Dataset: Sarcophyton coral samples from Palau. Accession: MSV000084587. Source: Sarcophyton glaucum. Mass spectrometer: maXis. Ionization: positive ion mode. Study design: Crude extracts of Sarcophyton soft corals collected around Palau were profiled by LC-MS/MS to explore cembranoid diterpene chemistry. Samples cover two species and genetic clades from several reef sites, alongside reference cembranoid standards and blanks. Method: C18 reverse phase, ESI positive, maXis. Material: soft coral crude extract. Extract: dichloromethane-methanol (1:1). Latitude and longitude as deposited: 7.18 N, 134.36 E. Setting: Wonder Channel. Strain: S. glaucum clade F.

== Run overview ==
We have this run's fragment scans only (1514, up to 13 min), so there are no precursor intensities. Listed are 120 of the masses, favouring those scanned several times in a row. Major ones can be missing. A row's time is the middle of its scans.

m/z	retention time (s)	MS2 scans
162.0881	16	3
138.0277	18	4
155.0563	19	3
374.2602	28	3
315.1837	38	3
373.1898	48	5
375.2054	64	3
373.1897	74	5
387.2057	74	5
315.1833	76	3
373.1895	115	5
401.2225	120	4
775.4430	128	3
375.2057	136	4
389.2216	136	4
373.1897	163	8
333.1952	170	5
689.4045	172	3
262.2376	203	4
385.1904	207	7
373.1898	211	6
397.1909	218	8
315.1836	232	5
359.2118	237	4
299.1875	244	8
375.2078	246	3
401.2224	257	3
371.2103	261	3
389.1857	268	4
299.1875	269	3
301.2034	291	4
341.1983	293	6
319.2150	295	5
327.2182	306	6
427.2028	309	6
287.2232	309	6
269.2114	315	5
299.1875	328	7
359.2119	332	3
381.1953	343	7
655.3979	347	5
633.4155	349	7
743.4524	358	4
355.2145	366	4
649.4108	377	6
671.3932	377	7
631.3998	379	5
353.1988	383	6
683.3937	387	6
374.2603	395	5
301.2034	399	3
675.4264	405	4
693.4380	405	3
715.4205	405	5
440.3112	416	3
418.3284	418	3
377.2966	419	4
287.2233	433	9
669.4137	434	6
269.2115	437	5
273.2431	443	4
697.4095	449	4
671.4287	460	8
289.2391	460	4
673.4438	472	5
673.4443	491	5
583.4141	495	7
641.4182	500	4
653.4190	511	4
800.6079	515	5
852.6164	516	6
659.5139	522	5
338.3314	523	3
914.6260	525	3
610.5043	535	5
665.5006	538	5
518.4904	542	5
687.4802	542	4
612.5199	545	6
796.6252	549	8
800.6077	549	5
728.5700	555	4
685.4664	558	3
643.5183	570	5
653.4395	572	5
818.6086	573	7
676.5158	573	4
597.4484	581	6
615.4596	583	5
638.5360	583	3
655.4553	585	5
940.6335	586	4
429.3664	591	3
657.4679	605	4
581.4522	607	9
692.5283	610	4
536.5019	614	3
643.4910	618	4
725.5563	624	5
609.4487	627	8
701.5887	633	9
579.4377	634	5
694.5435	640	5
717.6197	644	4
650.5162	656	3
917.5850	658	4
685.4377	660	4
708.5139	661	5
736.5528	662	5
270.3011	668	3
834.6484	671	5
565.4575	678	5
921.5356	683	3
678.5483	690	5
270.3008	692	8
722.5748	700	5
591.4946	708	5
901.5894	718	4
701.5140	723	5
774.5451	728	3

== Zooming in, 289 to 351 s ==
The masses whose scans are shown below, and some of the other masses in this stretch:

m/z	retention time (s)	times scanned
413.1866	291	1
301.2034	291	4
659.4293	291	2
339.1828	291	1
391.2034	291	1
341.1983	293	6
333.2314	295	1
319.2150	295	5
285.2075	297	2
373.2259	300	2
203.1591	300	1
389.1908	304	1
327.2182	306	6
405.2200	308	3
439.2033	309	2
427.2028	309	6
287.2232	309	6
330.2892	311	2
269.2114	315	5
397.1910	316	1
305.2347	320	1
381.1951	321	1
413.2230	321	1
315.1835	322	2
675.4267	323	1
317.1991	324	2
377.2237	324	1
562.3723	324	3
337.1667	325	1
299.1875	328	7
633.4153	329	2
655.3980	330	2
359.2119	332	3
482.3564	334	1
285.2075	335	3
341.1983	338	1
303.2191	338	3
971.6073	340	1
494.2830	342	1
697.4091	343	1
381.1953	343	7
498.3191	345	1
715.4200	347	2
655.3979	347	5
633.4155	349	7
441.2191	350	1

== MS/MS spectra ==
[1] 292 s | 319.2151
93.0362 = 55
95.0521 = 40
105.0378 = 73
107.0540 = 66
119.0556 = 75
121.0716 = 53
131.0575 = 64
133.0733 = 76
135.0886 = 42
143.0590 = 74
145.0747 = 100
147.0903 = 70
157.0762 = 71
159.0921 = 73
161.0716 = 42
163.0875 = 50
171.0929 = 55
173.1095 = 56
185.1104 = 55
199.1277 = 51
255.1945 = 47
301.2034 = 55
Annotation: Mass differences fit H2O to 301.2034. Small ions: 157.0762 C10H9N2+.

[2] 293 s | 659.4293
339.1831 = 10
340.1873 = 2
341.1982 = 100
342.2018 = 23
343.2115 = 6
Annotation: Tentative composition C40H60NaO6+. Another ion of the same compound would help confirm this.

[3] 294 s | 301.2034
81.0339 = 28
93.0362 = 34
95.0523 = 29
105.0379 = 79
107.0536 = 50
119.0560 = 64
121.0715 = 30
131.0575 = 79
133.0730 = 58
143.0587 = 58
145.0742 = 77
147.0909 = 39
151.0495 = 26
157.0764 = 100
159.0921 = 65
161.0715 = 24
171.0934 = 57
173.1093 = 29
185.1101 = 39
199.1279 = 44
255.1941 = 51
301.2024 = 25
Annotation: Small ions: 157.0764 C10H9N2+, 81.0339 C5H5O+.

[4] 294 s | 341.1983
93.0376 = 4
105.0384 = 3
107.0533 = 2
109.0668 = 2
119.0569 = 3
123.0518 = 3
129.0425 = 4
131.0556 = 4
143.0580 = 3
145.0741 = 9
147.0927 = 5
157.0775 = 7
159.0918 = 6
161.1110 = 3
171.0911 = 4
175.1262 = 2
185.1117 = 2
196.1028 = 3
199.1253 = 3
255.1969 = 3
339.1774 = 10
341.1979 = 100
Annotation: Mass differences fit C3H2O3 to 255.1969. Small ions: 171.0911 C11H11N2+.

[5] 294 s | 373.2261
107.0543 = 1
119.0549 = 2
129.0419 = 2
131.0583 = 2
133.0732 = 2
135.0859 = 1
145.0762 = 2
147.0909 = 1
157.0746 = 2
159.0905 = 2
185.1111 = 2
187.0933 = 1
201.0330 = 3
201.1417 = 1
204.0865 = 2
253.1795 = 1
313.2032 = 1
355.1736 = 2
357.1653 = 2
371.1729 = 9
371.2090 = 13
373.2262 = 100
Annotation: Mass differences fit C2H4O2 to 313.2032. Small ions: 145.0762 C9H9N2+.

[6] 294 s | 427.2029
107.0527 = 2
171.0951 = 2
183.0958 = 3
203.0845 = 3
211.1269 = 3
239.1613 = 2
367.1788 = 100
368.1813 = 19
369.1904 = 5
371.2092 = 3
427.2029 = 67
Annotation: Likely formula C24H27FN2O4 ([M+H]+, ion C24H28FN2O4+). A better scan would help confirm this. (p = 0.72).
Peaks:
  367.1788 C22H25NO4+•
  427.2029 C24H28FN2O4+ (precursor)

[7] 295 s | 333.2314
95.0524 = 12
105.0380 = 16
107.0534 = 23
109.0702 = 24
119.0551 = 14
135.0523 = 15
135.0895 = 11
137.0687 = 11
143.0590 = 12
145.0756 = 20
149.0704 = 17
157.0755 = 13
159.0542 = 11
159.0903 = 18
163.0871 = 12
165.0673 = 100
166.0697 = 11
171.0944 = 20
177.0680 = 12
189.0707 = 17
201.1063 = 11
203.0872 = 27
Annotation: Small ions: 157.0755 C10H9N2+, 145.0756 C9H9N2+.

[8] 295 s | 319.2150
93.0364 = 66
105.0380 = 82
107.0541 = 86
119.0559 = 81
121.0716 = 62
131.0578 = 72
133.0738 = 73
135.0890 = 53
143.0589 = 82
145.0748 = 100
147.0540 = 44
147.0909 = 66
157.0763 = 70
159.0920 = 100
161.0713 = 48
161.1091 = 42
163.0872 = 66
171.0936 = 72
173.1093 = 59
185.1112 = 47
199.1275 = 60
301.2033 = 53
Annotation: Mass differences fit H2O to 301.2033. Small ions: 157.0763 C10H9N2+.

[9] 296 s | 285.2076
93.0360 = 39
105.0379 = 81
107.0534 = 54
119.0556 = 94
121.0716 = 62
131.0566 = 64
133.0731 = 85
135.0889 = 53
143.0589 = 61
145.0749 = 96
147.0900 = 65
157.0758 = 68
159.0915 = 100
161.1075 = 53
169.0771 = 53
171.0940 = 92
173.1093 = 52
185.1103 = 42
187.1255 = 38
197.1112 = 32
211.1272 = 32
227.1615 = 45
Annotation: Small ions: 161.1075 C10H13N2+, 157.0758 C10H9N2+.

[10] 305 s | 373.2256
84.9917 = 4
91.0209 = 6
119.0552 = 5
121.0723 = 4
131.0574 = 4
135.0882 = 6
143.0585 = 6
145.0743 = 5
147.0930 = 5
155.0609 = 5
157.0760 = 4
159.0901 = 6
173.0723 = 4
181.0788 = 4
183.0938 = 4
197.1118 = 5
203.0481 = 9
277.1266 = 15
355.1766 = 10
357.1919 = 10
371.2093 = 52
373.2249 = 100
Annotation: Small ions: 157.0760 C10H9N2+, 155.0609 C10H7N2+.

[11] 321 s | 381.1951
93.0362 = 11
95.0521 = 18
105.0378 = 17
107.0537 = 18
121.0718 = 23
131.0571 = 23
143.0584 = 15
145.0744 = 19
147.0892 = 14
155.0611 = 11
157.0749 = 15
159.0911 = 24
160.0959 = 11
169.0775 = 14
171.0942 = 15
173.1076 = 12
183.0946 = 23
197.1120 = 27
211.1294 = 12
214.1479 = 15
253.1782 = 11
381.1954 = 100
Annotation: Tentative composition C19H22FN8+. A better scan would help confirm this. Much of the strong signal is not assigned to this ion.

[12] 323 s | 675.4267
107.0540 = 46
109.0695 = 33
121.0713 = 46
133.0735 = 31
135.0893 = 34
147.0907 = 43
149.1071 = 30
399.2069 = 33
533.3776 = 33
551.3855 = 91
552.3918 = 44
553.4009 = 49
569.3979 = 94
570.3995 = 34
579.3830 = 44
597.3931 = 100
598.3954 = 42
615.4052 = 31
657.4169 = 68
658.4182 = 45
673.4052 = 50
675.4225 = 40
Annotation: Mass differences fit C2H4O2 to 615.4052. Small ions: 149.1071 C9H13N2+.

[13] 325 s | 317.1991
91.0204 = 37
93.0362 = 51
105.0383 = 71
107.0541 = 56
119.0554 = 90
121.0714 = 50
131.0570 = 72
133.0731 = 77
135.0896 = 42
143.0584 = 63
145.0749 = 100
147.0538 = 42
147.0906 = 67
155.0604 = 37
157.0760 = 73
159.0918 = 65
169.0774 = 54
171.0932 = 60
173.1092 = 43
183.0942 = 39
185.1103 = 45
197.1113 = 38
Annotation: Small ions: 157.0760 C10H9N2+.

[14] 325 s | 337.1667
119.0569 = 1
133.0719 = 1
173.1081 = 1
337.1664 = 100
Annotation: Likely formula C19H20N4O2 ([M+H]+, ion C19H21N4O2+). (p = 0.89).
Ranked candidates for C19H20N4O2 [M+H]+:
  0.14 Cc1ccn2c(N=Nc3ccc4c(c3)OCO4)c(C(C)(C)C)nc2c1
  0.05 Cc1ccc2nc(C(C)(C)C)c(N=Nc3ccc4c(c3)OCO4)n2c1
  0.03 CC(C)c1nc2ccccc2n1CC(=O)NN=Cc1cccc(O)c1
  0.78 other
Peaks:
  173.1081 C11H13N2+
  337.1664 C19H21N4O2+ (precursor)

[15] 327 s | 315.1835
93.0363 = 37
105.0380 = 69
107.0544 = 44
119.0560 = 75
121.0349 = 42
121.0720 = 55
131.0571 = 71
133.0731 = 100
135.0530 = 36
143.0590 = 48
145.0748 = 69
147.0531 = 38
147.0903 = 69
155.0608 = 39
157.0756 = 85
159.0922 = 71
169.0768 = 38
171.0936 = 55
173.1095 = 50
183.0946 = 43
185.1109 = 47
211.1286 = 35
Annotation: Small ions: 157.0756 C10H9N2+, 155.0608 C10H7N2+.

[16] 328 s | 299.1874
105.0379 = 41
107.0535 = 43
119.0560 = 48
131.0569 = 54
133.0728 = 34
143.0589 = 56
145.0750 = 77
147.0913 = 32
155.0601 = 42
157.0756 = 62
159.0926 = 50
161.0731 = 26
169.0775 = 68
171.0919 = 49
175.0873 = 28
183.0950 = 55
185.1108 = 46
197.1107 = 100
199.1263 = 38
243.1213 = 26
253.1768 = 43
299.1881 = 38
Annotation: Small ions: 171.0919 C11H11N2+, 157.0756 C10H9N2+.

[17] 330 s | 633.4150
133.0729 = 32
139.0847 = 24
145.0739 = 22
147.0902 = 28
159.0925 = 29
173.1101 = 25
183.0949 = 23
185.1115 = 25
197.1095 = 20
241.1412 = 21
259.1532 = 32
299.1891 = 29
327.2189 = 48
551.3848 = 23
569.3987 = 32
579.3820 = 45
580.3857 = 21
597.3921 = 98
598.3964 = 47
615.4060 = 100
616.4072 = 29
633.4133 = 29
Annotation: Ion formula C40H57O6+; adduct and structure open. Another ion of the same compound would help confirm this.

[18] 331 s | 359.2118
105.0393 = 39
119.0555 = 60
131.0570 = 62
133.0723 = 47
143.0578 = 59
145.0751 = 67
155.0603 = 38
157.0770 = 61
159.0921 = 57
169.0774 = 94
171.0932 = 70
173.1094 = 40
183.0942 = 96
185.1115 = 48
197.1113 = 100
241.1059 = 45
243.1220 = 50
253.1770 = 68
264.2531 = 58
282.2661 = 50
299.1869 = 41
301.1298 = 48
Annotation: No annotation.

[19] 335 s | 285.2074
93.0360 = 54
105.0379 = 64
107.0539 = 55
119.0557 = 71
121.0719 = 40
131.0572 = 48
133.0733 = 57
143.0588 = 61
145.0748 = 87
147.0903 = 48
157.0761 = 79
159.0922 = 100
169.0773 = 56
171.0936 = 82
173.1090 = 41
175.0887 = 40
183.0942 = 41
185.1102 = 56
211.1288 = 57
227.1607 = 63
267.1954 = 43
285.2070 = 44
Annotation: Mass differences fit H2O to 267.1954. Small ions: 157.0761 C10H9N2+.

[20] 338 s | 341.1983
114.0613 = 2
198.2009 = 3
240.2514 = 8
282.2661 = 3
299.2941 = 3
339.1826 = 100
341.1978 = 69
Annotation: Tentative formulas, best first: C19H25N4O2+, score 0.24.

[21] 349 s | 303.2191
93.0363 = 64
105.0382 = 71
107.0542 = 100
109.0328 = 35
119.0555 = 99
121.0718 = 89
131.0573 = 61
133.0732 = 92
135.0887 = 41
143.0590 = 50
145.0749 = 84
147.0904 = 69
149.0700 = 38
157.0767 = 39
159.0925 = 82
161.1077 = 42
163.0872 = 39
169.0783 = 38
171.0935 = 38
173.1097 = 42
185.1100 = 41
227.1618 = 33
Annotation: Small ions: 161.1077 C10H13N2+.

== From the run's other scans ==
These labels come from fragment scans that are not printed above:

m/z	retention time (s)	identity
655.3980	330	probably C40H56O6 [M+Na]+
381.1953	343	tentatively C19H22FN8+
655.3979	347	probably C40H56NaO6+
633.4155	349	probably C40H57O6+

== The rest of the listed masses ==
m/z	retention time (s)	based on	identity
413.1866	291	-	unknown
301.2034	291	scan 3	unknown
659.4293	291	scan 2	tentatively C40H60NaO6+
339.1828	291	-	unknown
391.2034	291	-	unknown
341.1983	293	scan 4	unknown
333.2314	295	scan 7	unknown
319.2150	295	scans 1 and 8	unknown
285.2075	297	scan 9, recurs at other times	unknown (perhaps background, or a peak's tail)
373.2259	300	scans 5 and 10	unknown
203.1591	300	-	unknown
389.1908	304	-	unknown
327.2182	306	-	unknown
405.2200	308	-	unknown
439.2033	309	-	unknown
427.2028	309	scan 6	probably C24H27FN2O4 [M+H]+
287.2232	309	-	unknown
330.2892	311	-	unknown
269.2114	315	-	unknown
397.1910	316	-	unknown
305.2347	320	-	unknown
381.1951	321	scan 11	tentatively C19H22FN8+ (the spectrum may be mixed)
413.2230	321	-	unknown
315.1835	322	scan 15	unknown
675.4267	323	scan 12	unknown
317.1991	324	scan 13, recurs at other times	unknown (perhaps background, or a peak's tail)
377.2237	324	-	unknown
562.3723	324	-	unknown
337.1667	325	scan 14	probably C19H20N4O2 [M+H]+
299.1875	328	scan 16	unknown
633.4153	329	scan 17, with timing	probably [M+H]+ of the molecule that gives 655.3980 (C40H56O6)
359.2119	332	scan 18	unknown
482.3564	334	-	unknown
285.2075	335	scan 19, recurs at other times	unknown (perhaps background, or a peak's tail)
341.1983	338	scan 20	unknown
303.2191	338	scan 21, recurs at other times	unknown (perhaps background, or a peak's tail)
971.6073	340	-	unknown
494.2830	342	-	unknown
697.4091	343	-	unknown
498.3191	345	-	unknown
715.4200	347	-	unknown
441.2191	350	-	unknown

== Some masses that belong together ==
- At 330 s, 2 masses probably come from one molecule, C40H56O6: 655.3980 [M+Na]+ and 633.4153 [M+H]+.